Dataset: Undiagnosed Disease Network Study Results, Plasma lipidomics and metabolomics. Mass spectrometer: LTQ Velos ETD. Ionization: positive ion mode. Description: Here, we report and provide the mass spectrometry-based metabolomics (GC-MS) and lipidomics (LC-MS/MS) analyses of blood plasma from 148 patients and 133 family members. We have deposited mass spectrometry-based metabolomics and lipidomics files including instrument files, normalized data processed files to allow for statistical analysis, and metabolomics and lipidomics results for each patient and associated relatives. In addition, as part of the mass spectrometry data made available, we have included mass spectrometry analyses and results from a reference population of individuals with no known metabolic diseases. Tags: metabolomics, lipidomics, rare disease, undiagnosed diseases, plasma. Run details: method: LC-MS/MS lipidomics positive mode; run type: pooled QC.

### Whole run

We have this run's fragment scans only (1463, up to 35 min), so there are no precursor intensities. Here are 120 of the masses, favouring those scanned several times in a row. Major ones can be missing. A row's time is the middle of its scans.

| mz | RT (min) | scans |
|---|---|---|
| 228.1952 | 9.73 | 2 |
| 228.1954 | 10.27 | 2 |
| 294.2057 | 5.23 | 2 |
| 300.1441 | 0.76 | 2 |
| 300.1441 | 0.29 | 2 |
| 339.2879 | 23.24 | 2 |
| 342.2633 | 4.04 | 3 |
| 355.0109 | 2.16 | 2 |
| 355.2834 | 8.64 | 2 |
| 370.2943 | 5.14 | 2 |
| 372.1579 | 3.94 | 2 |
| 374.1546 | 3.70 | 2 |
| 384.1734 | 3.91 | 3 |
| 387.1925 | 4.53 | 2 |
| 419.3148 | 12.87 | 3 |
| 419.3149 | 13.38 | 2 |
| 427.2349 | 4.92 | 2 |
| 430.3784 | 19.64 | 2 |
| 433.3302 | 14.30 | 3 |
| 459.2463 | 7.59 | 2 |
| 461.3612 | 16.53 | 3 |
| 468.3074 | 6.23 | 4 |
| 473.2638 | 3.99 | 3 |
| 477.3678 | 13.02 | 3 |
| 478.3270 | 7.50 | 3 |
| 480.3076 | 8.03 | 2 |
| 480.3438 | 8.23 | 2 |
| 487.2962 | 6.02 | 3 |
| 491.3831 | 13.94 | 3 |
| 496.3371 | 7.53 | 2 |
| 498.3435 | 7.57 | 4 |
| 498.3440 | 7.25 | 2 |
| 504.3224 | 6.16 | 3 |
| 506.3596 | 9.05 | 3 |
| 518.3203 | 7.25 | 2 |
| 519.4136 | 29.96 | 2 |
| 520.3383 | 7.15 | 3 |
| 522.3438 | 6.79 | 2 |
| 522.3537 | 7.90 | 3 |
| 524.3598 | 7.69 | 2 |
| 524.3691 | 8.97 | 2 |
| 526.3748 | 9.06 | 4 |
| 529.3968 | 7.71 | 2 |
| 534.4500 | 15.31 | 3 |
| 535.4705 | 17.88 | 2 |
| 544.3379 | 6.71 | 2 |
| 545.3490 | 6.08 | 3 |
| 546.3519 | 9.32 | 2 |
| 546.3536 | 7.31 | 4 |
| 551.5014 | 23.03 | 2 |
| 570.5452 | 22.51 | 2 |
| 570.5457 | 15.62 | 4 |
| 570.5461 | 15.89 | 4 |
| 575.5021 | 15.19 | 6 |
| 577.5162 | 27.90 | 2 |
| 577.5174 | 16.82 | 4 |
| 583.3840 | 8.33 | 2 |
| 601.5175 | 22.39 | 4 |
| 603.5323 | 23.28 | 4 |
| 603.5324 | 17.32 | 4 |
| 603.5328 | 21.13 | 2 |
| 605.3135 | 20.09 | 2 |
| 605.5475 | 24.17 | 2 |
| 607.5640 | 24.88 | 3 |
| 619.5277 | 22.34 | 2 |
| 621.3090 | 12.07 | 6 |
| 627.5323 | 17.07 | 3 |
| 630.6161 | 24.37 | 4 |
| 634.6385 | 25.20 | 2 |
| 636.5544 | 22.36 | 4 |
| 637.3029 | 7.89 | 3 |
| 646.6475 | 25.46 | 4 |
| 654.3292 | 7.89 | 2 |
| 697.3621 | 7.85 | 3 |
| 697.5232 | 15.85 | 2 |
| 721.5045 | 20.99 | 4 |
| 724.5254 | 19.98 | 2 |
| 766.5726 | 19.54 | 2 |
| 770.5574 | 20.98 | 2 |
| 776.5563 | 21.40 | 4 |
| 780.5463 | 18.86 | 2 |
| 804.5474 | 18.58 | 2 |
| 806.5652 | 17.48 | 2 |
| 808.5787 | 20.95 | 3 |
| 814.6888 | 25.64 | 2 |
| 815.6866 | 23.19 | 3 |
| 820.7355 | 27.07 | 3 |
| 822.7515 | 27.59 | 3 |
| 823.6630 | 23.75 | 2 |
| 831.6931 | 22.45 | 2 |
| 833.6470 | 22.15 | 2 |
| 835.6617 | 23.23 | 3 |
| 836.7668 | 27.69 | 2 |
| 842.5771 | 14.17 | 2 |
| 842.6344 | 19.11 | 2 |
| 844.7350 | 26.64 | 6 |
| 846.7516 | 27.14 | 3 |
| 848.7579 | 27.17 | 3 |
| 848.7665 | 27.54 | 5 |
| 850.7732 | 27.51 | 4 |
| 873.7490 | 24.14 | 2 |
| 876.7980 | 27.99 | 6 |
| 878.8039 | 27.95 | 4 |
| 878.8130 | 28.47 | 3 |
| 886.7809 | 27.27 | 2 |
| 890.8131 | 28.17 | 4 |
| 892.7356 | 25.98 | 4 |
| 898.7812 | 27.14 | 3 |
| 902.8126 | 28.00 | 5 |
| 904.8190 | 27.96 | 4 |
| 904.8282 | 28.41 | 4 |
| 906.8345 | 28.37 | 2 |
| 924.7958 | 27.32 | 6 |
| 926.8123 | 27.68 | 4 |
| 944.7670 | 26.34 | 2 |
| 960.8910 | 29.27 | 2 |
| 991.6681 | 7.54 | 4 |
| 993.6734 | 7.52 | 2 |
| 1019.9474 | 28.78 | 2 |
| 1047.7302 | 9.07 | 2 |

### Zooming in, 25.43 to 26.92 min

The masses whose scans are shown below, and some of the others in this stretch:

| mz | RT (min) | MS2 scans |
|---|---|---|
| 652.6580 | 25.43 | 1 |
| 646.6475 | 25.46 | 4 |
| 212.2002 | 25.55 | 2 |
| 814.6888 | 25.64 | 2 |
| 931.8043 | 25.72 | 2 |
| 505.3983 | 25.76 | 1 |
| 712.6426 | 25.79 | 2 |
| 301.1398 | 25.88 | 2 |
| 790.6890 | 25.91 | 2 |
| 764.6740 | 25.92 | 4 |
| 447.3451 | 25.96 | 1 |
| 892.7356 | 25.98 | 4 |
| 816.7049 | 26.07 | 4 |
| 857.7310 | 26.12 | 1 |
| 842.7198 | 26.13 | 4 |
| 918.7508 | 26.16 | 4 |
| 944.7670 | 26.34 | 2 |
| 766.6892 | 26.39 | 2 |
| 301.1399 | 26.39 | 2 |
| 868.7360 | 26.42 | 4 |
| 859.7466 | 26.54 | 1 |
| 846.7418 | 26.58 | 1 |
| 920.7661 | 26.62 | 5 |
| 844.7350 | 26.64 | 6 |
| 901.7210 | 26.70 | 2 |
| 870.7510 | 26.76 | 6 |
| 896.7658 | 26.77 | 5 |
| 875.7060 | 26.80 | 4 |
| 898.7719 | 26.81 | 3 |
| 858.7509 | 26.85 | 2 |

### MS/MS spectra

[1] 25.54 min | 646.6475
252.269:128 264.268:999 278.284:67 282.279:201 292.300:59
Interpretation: Fragments are those of a ceramide. Mass fits Cer 18:1;O2/25:0, C43H85NO3, as [M+H-H2O]+. Double-bond positions are not determined.
Peak assignments: 292.300: C20H38N+; 282.279: C18H36NO+; 278.284: C19H36N+; 264.268: C18H34N+; 252.269: C17H34N+

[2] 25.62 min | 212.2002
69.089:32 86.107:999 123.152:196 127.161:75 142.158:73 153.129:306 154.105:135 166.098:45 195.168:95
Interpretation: Tentative composition C13H26NO+. Some main peaks are unassigned, so the spectrum may be mixed.

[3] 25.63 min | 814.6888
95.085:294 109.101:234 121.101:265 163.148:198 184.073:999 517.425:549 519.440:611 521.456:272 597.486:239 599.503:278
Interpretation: Level 3: TG 48:5 | C51H88O6 | [M+NH4]+. Sum composition; the individual chains are not resolved.
Peak assignments: 599.503: C39H67O4+; 597.486: C39H65O4+; 521.456: C33H61O4+; 519.440: C33H59O4+; 517.425: C33H57O4+; 163.148: C12H19+; 121.101: C9H13+; 109.101: C8H13+; 95.085: C7H11+

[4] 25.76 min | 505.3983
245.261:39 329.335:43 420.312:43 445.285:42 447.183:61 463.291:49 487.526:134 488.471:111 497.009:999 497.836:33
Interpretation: Tentative composition C30H53N2O4+. This scan alone may not settle the call. Some main peaks are unassigned, so the spectrum may be mixed.

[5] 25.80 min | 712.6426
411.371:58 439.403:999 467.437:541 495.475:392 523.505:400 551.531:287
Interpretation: Tentative composition C43H86NO6+. (p = 0.79).
Peak assignments: 523.505: C34H67O3+; 495.475: C32H63O3+

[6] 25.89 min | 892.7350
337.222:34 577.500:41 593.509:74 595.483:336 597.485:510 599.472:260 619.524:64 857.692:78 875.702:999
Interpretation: Ion formula C57H98NO6+; adduct and structure open.

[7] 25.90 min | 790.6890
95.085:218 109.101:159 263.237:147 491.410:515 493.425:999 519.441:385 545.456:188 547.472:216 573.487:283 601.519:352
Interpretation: [M+NH4]+ of TG 46:3, C49H88O6 (rule-based lipid annotation).
Peak assignments: 601.519: C39H69O4+; 573.487: C37H65O4+; 547.472: C35H63O4+; 545.456: C35H61O4+; 519.441: C33H59O4+; 493.425: C31H57O4+; 491.410: C31H55O4+; 263.237: C18H31O+; 109.101: C8H13+; 95.085: C7H11+

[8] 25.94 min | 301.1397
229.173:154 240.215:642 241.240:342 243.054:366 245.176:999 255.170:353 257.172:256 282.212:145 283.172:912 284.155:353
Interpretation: Tentative composition C16H22NaO4+. This scan alone may not settle the call. Some main peaks are unassigned, so the spectrum may be mixed.

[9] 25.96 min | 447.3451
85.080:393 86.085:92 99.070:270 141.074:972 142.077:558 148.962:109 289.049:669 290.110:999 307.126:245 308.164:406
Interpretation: Tentative composition C28H47O4+. This scan alone may not settle the call. Some main peaks are unassigned, so the spectrum may be mixed.

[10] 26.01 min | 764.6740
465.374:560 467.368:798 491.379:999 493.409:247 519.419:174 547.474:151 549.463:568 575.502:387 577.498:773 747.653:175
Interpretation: Ion formula C47H90NO6+; adduct and structure open. Some main peaks are unassigned, so the spectrum may be mixed.

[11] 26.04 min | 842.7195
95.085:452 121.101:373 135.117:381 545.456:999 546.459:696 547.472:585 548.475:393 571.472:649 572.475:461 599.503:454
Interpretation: Lipid: TG 50:5 (C53H92O6, [M+NH4]+). Only the total of carbons and double bonds is known.
Peak assignments: 599.503: C39H67O4+; 571.472: C37H63O4+; 547.472: C35H63O4+; 545.456: C35H61O4+; 135.117: C10H15+; 121.101: C9H13+; 95.085: C7H11+

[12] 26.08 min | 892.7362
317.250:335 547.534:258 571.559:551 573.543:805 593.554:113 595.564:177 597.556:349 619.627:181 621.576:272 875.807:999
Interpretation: Tentative composition C57H98NO6+.

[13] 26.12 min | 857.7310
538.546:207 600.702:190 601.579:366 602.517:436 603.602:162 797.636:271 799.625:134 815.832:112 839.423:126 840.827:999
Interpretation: Tentative composition C53H97N2O6+. This ion alone may not settle the call.

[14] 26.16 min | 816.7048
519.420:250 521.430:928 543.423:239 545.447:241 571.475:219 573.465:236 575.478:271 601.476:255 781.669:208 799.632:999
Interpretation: Lipid: TG 48:4 (C51H90O6, [M+NH4]+).
Peak assignments: 781.669: C51H89O5+ (H2O + NH3 lost); 571.475: C37H63O4+

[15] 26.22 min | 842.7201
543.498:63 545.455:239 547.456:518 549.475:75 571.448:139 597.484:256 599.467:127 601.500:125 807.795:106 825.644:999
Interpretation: Ion formula C53H96NO6+; adduct and structure open. Some main peaks are unassigned, so the spectrum may be mixed.

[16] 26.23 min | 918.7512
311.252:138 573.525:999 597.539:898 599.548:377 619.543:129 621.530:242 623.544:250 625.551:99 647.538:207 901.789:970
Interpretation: Tentative composition C59H100NO6+. (p = 0.90).
Peak assignments: 647.538: C44H71O3+; 623.544: C45H69N+•; 621.530: C38H71NO5+•; 619.543: C43H71O2+; 597.539: C44H69+; 573.525: C38H69O3+

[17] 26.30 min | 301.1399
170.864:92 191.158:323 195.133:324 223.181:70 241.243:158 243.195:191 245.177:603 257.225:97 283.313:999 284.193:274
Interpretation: Tentative composition C16H22NaO4+. This scan alone may not settle the call. Some main peaks are unassigned, so the spectrum may be mixed.

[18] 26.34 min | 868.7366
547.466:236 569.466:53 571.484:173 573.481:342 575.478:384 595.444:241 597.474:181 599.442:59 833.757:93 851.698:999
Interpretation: Tentative composition C55H98NO6+. This scan alone may not settle the call.

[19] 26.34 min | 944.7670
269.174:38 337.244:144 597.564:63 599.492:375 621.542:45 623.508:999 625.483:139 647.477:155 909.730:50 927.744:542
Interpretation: Ion formula C61H102NO6+; adduct and structure open. This scan alone may not settle the call. (p = 0.97).
Peak assignments: 927.744: C61H99O6+ (NH3 lost); 909.730: C61H97O5+ (H2O + NH3 lost); 625.483: C40H65O5+; 623.508: C44H65NO+•; 599.492: C38H65NO4+•

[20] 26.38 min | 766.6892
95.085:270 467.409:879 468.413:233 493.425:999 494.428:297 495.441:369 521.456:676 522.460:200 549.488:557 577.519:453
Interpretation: Lipid: TG 44:1 (C47H88O6, [M+NH4]+).
Peak assignments: 577.519: C37H69O4+; 549.488: C35H65O4+; 521.456: C33H61O4+; 495.441: C31H59O4+; 493.425: C31H57O4+; 467.409: C29H55O4+; 95.085: C7H11+

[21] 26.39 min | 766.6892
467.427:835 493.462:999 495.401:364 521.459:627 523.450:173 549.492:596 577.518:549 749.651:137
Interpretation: Likely formula C47H88O6 ([M+NH4]+, ion C47H92NO6+).

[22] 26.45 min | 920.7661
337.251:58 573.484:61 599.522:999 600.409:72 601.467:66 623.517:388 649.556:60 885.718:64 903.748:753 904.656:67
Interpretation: Likely formula C59H98O6 ([M+NH4]+, ion C59H102NO6+).

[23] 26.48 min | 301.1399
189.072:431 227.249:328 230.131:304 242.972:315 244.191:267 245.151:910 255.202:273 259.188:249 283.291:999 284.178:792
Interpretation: Tentative composition C16H22NaO4+.

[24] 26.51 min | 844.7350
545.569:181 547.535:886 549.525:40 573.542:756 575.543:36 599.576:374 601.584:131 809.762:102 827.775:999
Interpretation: Tentative composition C53H98NO6+. This scan alone may not settle the call.

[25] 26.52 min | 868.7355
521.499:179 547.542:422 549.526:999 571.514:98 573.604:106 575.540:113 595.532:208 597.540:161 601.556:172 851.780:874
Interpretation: Tentative composition C55H98NO6+. (p = 0.83).
Peak assignments: 601.556: C40H73O3+; 575.540: C38H71O3+; 547.542: C37H71O2+

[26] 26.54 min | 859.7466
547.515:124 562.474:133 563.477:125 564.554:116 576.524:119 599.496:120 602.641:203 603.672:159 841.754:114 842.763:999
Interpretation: Tentative composition C53H99N2O6+. This ion alone may not settle the call.

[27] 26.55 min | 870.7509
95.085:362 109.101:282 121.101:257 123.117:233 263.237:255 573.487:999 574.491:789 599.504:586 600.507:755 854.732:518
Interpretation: Level 3: TG 52:5 | C55H96O6 | [M+NH4]+. Only the total of carbons and double bonds is known.
Peak assignments: 854.732: C55H98O6+•; 599.504: C39H67O4+; 573.487: C37H65O4+; 263.237: C18H31O+; 123.117: C9H15+; 121.101: C9H13+; 109.101: C8H13+; 95.085: C7H11+

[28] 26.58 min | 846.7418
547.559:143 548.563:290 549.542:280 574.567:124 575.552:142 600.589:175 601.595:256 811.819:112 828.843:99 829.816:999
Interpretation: Tentative composition C53H98NO6+. What was isolated is the M+2 isotope of that ion.

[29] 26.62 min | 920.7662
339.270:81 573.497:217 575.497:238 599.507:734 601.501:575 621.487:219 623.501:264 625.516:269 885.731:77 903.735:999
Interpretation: Ion formula C59H102NO6+; adduct and structure open.

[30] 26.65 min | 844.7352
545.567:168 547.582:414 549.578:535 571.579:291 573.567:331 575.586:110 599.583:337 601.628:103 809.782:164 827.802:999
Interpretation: Tentative composition C53H98NO6+.

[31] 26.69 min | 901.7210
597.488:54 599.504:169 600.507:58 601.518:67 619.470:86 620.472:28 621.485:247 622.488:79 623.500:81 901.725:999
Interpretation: Likely formula C57H98O6 ([M+Na]+, ion C57H98NaO6+). (p = 0.98).
Peak assignments: 901.725: precursor; 597.488: C39H65O4+

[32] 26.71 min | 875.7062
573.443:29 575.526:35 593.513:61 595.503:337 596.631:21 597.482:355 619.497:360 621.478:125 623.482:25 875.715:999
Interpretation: Comes out with scan 27, and the two masses fit one molecule, C55H96O6, as [M+NH4]+ there and [M+Na]+ here. That would make the ion C55H96NaO6+.
Peak assignments: 875.715: precursor; 597.482: C37H66NaO4+; 595.503: C38H68NaO3+; 575.526: C34H71O6+

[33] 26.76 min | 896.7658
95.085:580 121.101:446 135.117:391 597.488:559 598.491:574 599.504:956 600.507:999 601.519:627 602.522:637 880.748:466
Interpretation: Appears at about the same time as scan 31, and the two masses fit one molecule, C57H98O6, as [M+Na]+ there and [M+NH4]+ here. Lipid: TG 54:6 (C57H98O6, [M+NH4]+).
Peak assignments: 880.748: C57H100O6+•; 601.519: C39H69O4+; 599.504: C39H67O4+; 597.488: C39H65O4+; 135.117: C10H15+; 121.101: C9H13+; 95.085: C7H11+

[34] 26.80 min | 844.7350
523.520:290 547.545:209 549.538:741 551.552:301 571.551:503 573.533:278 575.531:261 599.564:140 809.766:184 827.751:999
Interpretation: Tentative composition C53H98NO6+. (p = 0.77). Likely class: Glycerolipids.
Peak assignments: 599.564: C40H73NO2+•; 551.552: C40H71+; 549.538: C40H69+; 547.545: C37H71O2+

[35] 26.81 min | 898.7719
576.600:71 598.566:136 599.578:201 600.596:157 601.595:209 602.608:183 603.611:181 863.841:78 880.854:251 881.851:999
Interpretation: Ion formula C57H102NO6+; adduct and structure open. What was isolated is the M+2 isotope of that ion.

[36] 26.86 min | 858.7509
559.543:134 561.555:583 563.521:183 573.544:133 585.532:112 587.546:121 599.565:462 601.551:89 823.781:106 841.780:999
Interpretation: Tentative composition C54H100NO6+. Some main peaks are unassigned, so the spectrum may be mixed.

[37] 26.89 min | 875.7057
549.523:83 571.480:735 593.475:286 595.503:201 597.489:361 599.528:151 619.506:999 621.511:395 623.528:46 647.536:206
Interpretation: This mass peaks at the same time as that of scan 27, and together they fit one molecule, C55H96O6, as [M+NH4]+ there and [M+Na]+ here. So this ion is probably C55H96NaO6+.
Peak assignments: 647.536: C42H72NaO3+; 621.511: C38H69O6+; 597.489: C39H65O4+; 595.503: C38H68NaO3+

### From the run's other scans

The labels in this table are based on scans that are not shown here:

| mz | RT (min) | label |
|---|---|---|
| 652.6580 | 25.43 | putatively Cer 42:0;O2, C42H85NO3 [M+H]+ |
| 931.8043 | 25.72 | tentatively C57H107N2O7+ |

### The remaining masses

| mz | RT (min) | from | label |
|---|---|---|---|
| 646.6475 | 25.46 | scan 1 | Cer 18:1;O2/25:0, C43H85NO3 [M+H-H2O]+ |
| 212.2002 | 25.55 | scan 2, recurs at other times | tentatively C13H26NO+ (the spectrum may be mixed) (perhaps background, or a peak's tail) |
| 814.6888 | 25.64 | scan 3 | TG 48:5, C51H88O6 [M+NH4]+ |
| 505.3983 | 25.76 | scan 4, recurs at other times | tentatively C30H53N2O4+ (the spectrum may be mixed) (perhaps background, or a peak's tail) |
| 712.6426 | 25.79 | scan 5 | tentatively C43H86NO6+ |
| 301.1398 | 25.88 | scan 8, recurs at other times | tentatively C16H22NaO4+ (the spectrum may be mixed) (perhaps background, or a peak's tail) |
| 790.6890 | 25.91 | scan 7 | TG 46:3, C49H88O6 [M+NH4]+ |
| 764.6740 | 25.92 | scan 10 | probably C47H90NO6+ (the spectrum may be mixed) |
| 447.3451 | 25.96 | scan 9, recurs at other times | tentatively C28H47O4+ (the spectrum may be mixed) (perhaps background, or a peak's tail) |
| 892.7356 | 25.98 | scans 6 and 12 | probably C57H98NO6+ |
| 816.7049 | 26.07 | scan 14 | TG 48:4, C51H90O6 [M+NH4]+ |
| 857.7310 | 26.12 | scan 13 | tentatively C53H97N2O6+ |
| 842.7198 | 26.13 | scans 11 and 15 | TG 50:5, C53H92O6 [M+NH4]+ |
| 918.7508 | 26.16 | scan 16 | tentatively C59H100NO6+ |
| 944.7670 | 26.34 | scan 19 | probably C61H102NO6+ |
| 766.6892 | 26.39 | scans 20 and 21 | TG 44:1, C47H88O6 [M+NH4]+ |
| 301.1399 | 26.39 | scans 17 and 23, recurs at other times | tentatively C16H22NaO4+ (the spectrum may be mixed) (perhaps background, or a peak's tail) |
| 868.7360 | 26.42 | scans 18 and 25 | tentatively C55H98NO6+ |
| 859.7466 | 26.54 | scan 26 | tentatively C53H99N2O6+ |
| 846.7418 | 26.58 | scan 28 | perhaps an isotope peak of C53H98NO6+ |
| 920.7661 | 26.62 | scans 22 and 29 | probably C59H98O6 [M+NH4]+ |
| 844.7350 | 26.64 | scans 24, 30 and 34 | tentatively C53H98NO6+ |
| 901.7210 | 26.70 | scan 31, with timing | probably [M+Na]+ of the molecule that gives 896.7658 (TG 54:6) |
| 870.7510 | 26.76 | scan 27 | TG 52:5, C55H96O6 [M+NH4]+ |
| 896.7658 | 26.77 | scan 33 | TG 54:6, C57H98O6 [M+NH4]+ |
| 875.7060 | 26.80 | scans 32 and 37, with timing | probably [M+Na]+ of the molecule that gives 870.7510 (TG 52:5) |
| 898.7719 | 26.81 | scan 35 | perhaps an isotope peak of C57H102NO6+ |
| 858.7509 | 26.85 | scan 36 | tentatively C54H100NO6+ (the spectrum may be mixed) |

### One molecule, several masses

- At 26.76 min, 2 masses probably come from one molecule, TG 52:5 (C55H96O6): 870.7510 [M+NH4]+ and 875.7060 [M+Na]+.
- At 26.77 min, 2 masses probably come from one molecule, TG 54:6 (C57H98O6): 896.7658 [M+NH4]+ and 901.7210 [M+Na]+.